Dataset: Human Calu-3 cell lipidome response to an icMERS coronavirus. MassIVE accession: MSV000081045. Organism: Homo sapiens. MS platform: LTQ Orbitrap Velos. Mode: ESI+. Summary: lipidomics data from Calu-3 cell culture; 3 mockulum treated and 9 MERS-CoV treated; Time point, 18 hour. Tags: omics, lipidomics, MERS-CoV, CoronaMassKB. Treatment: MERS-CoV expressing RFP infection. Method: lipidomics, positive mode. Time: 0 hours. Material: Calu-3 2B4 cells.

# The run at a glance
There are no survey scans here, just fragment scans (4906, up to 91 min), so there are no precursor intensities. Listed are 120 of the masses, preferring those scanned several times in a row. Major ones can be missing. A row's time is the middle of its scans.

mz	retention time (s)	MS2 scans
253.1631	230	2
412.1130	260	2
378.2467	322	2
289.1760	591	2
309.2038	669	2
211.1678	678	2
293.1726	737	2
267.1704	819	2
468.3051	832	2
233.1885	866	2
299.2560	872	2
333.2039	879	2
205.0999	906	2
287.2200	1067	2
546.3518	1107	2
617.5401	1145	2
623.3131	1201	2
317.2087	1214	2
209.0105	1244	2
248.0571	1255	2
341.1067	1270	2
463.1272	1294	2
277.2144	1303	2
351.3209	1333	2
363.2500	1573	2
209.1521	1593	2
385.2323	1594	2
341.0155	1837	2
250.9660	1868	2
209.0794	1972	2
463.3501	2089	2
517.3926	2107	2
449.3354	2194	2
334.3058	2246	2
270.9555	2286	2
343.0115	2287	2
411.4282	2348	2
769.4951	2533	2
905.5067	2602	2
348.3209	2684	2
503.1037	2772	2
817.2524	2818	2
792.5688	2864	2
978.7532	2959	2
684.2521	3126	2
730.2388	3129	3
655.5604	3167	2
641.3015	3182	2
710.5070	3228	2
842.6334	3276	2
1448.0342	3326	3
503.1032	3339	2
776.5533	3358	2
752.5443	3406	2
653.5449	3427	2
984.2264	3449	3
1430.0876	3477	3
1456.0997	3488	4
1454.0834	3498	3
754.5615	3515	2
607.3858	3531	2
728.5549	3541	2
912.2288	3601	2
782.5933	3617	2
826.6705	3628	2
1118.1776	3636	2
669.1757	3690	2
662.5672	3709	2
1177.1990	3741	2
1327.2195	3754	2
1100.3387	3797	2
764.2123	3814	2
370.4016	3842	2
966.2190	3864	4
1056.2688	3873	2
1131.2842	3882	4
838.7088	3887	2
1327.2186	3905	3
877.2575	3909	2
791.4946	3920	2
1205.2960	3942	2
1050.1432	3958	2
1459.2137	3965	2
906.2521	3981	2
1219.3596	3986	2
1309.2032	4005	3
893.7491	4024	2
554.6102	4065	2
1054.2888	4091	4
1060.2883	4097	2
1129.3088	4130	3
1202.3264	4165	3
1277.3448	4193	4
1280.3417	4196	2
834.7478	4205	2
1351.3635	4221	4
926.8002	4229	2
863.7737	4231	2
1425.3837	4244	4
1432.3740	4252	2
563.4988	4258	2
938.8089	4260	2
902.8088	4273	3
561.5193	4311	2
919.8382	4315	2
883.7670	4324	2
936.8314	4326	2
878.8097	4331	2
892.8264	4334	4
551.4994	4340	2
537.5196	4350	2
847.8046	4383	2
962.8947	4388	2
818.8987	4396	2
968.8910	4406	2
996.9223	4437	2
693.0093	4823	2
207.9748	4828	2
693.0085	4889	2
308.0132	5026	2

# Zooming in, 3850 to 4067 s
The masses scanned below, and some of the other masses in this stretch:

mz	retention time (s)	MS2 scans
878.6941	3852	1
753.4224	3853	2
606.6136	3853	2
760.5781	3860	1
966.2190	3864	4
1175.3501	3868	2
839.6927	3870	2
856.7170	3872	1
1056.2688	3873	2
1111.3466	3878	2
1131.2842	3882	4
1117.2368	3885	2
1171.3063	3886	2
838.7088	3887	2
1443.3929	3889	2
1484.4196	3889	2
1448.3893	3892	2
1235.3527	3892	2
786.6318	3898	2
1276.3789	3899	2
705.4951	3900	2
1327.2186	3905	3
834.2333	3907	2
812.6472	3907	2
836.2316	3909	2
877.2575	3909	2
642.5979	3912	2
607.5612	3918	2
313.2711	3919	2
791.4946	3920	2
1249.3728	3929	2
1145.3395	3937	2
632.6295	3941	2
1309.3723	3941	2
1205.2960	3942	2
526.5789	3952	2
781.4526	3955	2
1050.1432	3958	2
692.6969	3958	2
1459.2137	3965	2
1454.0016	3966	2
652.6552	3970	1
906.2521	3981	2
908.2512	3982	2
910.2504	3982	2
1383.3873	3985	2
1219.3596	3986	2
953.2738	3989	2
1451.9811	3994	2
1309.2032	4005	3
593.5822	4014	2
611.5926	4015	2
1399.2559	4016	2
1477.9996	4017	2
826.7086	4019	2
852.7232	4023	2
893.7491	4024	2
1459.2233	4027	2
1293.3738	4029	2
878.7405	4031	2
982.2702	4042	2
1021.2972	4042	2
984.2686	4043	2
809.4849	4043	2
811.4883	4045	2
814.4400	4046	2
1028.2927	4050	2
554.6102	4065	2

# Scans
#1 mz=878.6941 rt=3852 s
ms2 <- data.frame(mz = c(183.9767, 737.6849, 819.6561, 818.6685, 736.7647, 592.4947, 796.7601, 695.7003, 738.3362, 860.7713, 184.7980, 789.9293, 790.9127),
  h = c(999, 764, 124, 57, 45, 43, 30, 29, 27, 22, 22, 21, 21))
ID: Best ion formula, uncertain: C52H97NO7P+.

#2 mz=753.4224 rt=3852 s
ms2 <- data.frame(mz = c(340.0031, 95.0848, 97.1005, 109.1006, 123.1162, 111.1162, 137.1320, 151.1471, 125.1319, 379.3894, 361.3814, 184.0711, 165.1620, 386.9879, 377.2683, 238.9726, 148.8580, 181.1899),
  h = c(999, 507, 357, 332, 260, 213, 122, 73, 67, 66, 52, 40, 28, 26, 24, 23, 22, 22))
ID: By mass alone: 151.1471 C11H19+, 137.1320 C10H17+, 125.1319 C9H17+, 123.1162 C9H15+, 111.1162 C8H15+, 109.1006 C8H13+, 97.1005 C7H13+, 95.0848 C7H11+. No formula scored well. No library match.

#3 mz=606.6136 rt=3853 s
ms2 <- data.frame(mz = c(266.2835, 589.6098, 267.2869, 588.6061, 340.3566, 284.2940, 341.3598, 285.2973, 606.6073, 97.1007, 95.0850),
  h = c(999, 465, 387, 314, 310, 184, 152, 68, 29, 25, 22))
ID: Likely formula C40H79NO2 ([M+H]+, ion C40H80NO2+).
Peak assignments: 266.2835 = C18H36N+; 284.2940 = C18H38NO+; 340.3566 = C22H46NO+; 588.6061 = C40H78NO+ loss of H2O

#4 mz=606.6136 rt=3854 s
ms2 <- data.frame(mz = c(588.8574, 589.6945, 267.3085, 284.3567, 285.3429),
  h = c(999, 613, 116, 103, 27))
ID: Composition C40H80NO2+; not identified further. This scan alone may not settle the call. Some main peaks are unassigned, so the spectrum may be mixed.

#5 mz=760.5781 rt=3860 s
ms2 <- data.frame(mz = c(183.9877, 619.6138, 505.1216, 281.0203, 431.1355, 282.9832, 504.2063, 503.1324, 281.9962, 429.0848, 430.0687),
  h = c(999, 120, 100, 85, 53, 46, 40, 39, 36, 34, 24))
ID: Best ion formula, uncertain: C42H83NO8P+.

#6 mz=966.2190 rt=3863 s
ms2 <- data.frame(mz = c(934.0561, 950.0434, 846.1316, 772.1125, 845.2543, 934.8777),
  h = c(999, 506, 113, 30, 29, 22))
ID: Likely siloxane background ion. This scan alone may not settle the call.

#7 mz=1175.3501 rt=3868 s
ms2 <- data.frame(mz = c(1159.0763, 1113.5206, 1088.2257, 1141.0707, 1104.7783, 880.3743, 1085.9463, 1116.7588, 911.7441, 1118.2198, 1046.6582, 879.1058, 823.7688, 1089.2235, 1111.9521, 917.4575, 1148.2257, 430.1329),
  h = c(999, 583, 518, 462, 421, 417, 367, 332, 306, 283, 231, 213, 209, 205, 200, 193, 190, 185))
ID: Best ion formula, uncertain: C56H64NaO26+. Some main peaks are unassigned, so the spectrum may be mixed.

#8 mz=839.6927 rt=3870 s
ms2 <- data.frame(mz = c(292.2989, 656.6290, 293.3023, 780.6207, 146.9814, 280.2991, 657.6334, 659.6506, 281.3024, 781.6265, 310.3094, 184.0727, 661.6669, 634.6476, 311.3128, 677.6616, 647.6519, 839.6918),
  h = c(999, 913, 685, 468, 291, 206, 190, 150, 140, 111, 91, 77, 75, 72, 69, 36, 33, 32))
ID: Tentatively the lipid SM 42:0;O2 (C47H97N2O6P, [M+Na]+).
Peak assignments: 146.9814 = C2H5NaO4P+; 280.2991 = C19H38N+; 292.2989 = C20H38N+; 310.3094 = C20H40NO+; 634.6476 = C42H84NO2+; 780.6207 = C44H88NNaO6P+ loss of C3H9N; 839.6918 = precursor

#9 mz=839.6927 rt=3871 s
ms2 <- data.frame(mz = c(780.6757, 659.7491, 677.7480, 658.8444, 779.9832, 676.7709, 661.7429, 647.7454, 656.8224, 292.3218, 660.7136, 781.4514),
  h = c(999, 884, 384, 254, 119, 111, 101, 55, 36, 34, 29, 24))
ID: Composition C47H97N2NaO6P+; not identified further. This scan alone may not settle the call.

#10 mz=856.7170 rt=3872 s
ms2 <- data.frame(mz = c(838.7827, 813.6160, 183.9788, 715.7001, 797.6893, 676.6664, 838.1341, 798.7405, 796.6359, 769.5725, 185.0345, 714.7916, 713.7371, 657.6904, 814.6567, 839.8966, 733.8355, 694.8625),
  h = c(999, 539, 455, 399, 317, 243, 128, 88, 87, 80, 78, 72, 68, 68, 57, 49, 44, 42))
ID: Best ion formula, uncertain: C50H98NO9+. This scan alone may not settle the call. Some main peaks are unassigned, so the spectrum may be mixed.

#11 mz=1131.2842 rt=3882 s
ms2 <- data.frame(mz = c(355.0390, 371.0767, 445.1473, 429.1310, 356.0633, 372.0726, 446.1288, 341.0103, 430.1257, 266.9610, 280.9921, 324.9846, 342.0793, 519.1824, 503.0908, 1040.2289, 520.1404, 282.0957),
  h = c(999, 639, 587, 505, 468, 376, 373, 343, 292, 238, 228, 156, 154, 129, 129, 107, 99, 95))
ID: Likely siloxane background ion. This scan alone may not settle the call.

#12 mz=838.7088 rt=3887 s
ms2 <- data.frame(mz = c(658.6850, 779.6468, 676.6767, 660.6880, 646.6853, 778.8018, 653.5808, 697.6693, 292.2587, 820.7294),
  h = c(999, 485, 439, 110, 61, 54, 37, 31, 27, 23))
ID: Composition C50H96NO8+; not identified further. This scan alone may not settle the call.

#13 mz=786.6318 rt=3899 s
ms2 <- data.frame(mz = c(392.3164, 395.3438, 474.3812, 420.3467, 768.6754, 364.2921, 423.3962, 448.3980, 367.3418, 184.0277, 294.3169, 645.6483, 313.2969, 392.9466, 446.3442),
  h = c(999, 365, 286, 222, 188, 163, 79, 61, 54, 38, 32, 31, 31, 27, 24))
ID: Best ion formula, uncertain: C45H89NO7P+.

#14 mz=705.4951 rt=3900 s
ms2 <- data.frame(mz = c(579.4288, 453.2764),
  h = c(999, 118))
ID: Best ion formula, uncertain: C45H70O4P+. This scan alone may not settle the call.
Possible structures for C45H69O4P [M+H]+ (probability): tris(4-nonylphenyl) phosphate, CCCCCCCCCc1ccc(OP(=O)(Oc2ccc(CCCCCCCCC)cc2)Oc2ccc(CCCCCCCCC)cc2)cc1 0.05; tris(2-nonylphenyl) phosphate, CCCCCCCCCc1ccccc1OP(=O)(Oc1ccccc1CCCCCCCCC)Oc1ccccc1CCCCCCCCC 0.05; not listed 0.90

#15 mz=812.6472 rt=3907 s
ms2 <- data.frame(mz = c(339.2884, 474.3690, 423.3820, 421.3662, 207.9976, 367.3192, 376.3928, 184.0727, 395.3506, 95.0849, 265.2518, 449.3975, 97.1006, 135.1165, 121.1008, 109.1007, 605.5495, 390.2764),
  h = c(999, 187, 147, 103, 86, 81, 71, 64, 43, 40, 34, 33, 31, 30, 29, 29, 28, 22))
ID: Likely formula C47H90NO7P ([M+H]+, ion C47H91NO7P+). Likely class: Glycerophospholipids.
Peak assignments: 95.0849 = C7H11+; 184.0727 = C5H15NO4P+; 339.2884 = C21H39O3+; 367.3192 = C23H43O3+; 376.3928 = C26H50N+; 395.3506 = C25H47O3+; 421.3662 = C27H49O3+; 423.3820 = C27H51O3+; 474.3690 = C26H53NO4P+

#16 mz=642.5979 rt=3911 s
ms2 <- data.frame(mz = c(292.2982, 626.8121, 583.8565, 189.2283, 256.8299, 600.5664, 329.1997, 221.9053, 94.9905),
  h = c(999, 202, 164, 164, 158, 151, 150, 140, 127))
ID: Composition C39H80NO5+; not identified further.
Peak assignments: 292.2982 = C20H38N+

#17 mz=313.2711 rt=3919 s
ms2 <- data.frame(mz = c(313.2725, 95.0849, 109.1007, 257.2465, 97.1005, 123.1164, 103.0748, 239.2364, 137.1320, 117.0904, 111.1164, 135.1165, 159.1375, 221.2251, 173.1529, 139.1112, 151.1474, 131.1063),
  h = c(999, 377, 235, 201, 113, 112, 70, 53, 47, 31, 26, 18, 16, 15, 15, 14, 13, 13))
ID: Composition C19H37O3+; not identified further. Likely class: Glycerolipids.
Peak assignments: 95.0849 = C7H11+; 97.1005 = C7H13+; 103.0748 = C5H11O2+; 109.1007 = C8H13+; 111.1164 = C8H15+; 117.0904 = C6H13O2+; 123.1164 = C9H15+; 135.1165 = C10H15+; 137.1320 = C10H17+; 159.1375 = C9H19O2+; 173.1529 = C10H21O2+; 221.2251 = C16H29+ loss of C3H8O3; 239.2364 = C16H31O+ loss of C3H6O2; 257.2465 = C16H33O2+ loss of C3H4O; 313.2725 = precursor

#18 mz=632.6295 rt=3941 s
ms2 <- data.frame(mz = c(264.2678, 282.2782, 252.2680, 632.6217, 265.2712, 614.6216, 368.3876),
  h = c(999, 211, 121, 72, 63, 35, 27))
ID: Fragments are those of a ceramide. Mass fits Cer 18:1;O2/24:0, C42H83NO3, as [M+H-H2O]+.
Peak assignments: 252.2680 = C17H34N+; 264.2678 = C18H34N+; 282.2782 = C18H36NO+

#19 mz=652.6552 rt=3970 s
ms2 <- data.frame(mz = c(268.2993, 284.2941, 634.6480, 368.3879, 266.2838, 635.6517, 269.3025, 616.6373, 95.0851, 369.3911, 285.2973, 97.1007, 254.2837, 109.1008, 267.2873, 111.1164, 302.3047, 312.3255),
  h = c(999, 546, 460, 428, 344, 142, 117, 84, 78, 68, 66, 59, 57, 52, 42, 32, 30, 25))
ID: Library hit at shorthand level: Cer 42:0;O2 | C42H85NO3 | [M+H]+. Sum composition; the individual chains are not resolved. Belongs to ceramide.
Peak assignments: 95.0851 = C7H11+; 97.1007 = C7H13+; 109.1008 = C8H13+; 111.1164 = C8H15+; 254.2837 = C17H36N+; 266.2838 = C18H36N+; 268.2993 = C18H38N+; 284.2941 = C18H38NO+; 302.3047 = C18H40NO2+; 312.3255 = C20H42NO+; 368.3879 = C24H50NO+; 616.6373 = C42H82NO+ loss of 2 H2O; 634.6480 = C42H84NO2+ loss of H2O

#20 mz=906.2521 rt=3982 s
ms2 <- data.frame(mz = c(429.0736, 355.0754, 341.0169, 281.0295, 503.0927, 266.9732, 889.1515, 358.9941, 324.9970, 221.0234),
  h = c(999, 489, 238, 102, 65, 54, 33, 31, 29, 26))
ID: Likely siloxane background ion. This scan alone may not settle the call.

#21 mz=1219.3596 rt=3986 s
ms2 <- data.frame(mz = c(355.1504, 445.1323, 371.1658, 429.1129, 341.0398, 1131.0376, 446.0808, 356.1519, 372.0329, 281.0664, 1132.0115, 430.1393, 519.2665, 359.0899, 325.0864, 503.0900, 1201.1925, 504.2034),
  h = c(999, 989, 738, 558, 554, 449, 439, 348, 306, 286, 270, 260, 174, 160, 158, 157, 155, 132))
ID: Best ion formula, uncertain: C54H68NaO30+.
Peak assignments: 341.0398 = C19H10NaO5+; 355.1504 = C19H24NaO5+; 359.0899 = C22H15O5+; 371.1658 = C16H28NaO8+; 429.1129 = C20H22NaO9+; 430.1393 = C26H22O6+•; 445.1323 = C19H25O12+; 446.0808 = C19H19NaO11+•; 519.2665 = C39H35O+

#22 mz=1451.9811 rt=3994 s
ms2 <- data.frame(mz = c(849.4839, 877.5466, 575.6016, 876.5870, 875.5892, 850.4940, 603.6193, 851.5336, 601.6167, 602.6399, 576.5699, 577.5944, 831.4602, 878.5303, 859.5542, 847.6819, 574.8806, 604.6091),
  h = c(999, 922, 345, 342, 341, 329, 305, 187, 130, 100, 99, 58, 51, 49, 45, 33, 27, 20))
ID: Best ion formula, uncertain: C79H146NaO17P2+. This scan alone may not settle the call. Some main peaks are unassigned, so the spectrum may be mixed.

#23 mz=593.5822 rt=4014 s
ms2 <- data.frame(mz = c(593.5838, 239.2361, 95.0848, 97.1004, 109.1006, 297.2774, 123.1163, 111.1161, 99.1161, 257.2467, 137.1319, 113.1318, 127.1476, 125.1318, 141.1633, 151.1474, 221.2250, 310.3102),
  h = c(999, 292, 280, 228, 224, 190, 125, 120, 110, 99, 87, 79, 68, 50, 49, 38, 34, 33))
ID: Best ion formula, uncertain: C39H77O3+. This scan alone may not settle the call.
Peak assignments: 95.0848 = C7H11+; 97.1004 = C7H13+; 99.1161 = C7H15+; 109.1006 = C8H13+; 111.1161 = C8H15+; 113.1318 = C8H17+; 123.1163 = C9H15+; 125.1318 = C9H17+; 127.1476 = C9H19+; 137.1319 = C10H17+; 141.1633 = C10H21+; 151.1474 = C11H19+; 221.2250 = C16H29+; 239.2361 = C16H31O+; 257.2467 = C16H33O2+; 297.2774 = C19H37O2+; 593.5838 = precursor

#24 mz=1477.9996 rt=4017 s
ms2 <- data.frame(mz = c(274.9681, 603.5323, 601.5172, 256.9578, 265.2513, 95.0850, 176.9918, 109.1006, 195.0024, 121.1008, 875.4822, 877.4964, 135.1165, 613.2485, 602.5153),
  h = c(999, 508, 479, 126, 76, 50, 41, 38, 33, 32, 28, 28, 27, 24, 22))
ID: Tentatively the lipid CL 72:5 (C81H148O17P2, [M+Na]+).
Peak assignments: 95.0850 = C7H11+; 176.9918 = C3H7NaO5P+; 256.9578 = C3H8NaO8P2+; 265.2513 = C18H33O+; 274.9681 = C3H10NaO9P2+

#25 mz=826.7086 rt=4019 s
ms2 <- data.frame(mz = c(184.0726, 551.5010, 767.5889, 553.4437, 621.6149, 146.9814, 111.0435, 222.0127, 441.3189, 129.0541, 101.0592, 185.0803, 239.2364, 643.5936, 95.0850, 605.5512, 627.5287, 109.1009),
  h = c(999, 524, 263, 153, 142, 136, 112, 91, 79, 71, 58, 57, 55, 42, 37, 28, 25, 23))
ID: By mass alone: 129.0541 C6H9O3+, 111.0435 C6H7O2+, 101.0592 C5H9O2+. No formula scored well. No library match.

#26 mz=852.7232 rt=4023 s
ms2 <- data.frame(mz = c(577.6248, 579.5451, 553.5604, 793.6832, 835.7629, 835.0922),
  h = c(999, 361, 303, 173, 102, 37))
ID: Best ion formula, uncertain: C51H98NO8+.
Peak assignments: 577.6248 = C40H81O+

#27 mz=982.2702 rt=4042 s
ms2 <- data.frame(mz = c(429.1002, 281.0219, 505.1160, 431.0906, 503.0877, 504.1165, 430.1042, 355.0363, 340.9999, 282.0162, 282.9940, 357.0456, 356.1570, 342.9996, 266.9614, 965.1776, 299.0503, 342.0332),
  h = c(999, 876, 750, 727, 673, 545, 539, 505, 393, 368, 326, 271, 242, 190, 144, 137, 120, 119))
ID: Likely siloxane background ion. This scan alone may not settle the call.

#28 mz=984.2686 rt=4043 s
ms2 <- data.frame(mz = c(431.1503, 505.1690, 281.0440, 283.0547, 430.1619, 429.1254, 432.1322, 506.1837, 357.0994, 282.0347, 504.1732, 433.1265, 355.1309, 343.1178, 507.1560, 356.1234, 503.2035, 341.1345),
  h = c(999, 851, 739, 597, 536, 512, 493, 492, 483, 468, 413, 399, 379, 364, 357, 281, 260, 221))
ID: Likely siloxane background ion. This scan alone may not settle the call.

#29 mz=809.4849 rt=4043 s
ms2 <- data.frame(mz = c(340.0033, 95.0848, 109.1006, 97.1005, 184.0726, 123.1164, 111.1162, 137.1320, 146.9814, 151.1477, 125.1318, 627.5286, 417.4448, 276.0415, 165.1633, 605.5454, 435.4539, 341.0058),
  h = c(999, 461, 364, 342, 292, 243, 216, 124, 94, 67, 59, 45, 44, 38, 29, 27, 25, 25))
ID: By mass alone: 151.1477 C11H19+, 137.1320 C10H17+, 125.1318 C9H17+, 123.1164 C9H15+, 111.1162 C8H15+, 109.1006 C8H13+, 97.1005 C7H13+, 95.0848 C7H11+. No formula scored well. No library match.

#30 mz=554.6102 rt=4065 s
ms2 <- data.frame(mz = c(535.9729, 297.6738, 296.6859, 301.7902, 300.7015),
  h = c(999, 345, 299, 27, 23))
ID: Likely inorganic or metal-containing ion.

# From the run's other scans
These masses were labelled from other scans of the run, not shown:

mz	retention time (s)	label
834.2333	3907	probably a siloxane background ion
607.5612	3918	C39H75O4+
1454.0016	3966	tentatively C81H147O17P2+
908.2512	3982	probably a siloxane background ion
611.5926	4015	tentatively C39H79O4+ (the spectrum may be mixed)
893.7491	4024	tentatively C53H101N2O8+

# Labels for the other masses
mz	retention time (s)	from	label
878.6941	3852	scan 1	tentatively C52H97NO7P+
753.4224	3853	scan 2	unassigned
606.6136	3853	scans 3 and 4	probably C40H79NO2 [M+H]+
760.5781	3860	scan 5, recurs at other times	tentatively C42H83NO8P+ (perhaps background, or a peak's tail)
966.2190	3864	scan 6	probably a siloxane background ion
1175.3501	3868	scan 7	tentatively C56H64NaO26+ (the spectrum may be mixed)
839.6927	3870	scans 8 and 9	tentatively SM 42:0;O2, C47H97N2O6P [M+Na]+
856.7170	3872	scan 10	tentatively C50H98NO9+ (the spectrum may be mixed)
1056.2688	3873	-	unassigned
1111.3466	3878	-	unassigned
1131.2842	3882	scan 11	probably a siloxane background ion
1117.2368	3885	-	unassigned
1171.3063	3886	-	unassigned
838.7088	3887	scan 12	probably C50H96NO8+
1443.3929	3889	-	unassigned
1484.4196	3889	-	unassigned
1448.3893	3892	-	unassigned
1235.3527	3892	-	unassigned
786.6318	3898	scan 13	tentatively C45H89NO7P+
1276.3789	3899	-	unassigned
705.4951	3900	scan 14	tentatively C45H70O4P+
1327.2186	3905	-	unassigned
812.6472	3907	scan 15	probably C47H90NO7P [M+H]+
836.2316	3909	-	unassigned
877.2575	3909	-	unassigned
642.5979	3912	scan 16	C39H80NO5+
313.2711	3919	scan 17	C19H37O3+
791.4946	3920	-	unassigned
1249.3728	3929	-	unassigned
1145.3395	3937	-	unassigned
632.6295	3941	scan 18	Cer 18:1;O2/24:0, C42H83NO3 [M+H-H2O]+
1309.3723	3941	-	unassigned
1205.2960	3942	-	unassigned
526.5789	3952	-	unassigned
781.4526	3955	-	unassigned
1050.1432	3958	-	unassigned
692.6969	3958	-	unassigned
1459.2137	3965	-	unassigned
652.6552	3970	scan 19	putatively Cer 42:0;O2, C42H85NO3 [M+H]+
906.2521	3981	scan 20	probably a siloxane background ion
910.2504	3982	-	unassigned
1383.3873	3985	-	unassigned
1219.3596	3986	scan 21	tentatively C54H68NaO30+
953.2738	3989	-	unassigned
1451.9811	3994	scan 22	tentatively C79H146NaO17P2+ (the spectrum may be mixed)
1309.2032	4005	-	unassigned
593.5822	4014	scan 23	tentatively C39H77O3+
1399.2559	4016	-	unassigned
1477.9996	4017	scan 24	tentatively CL 72:5, C81H148O17P2 [M+Na]+
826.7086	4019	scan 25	unassigned
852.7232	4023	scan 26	tentatively C51H98NO8+
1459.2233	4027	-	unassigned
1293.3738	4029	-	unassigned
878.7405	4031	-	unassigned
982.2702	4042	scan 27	probably a siloxane background ion
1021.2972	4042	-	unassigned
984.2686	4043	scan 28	probably a siloxane background ion
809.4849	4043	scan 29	unassigned
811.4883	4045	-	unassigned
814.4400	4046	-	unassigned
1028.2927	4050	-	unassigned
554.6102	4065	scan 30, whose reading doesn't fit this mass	unassigned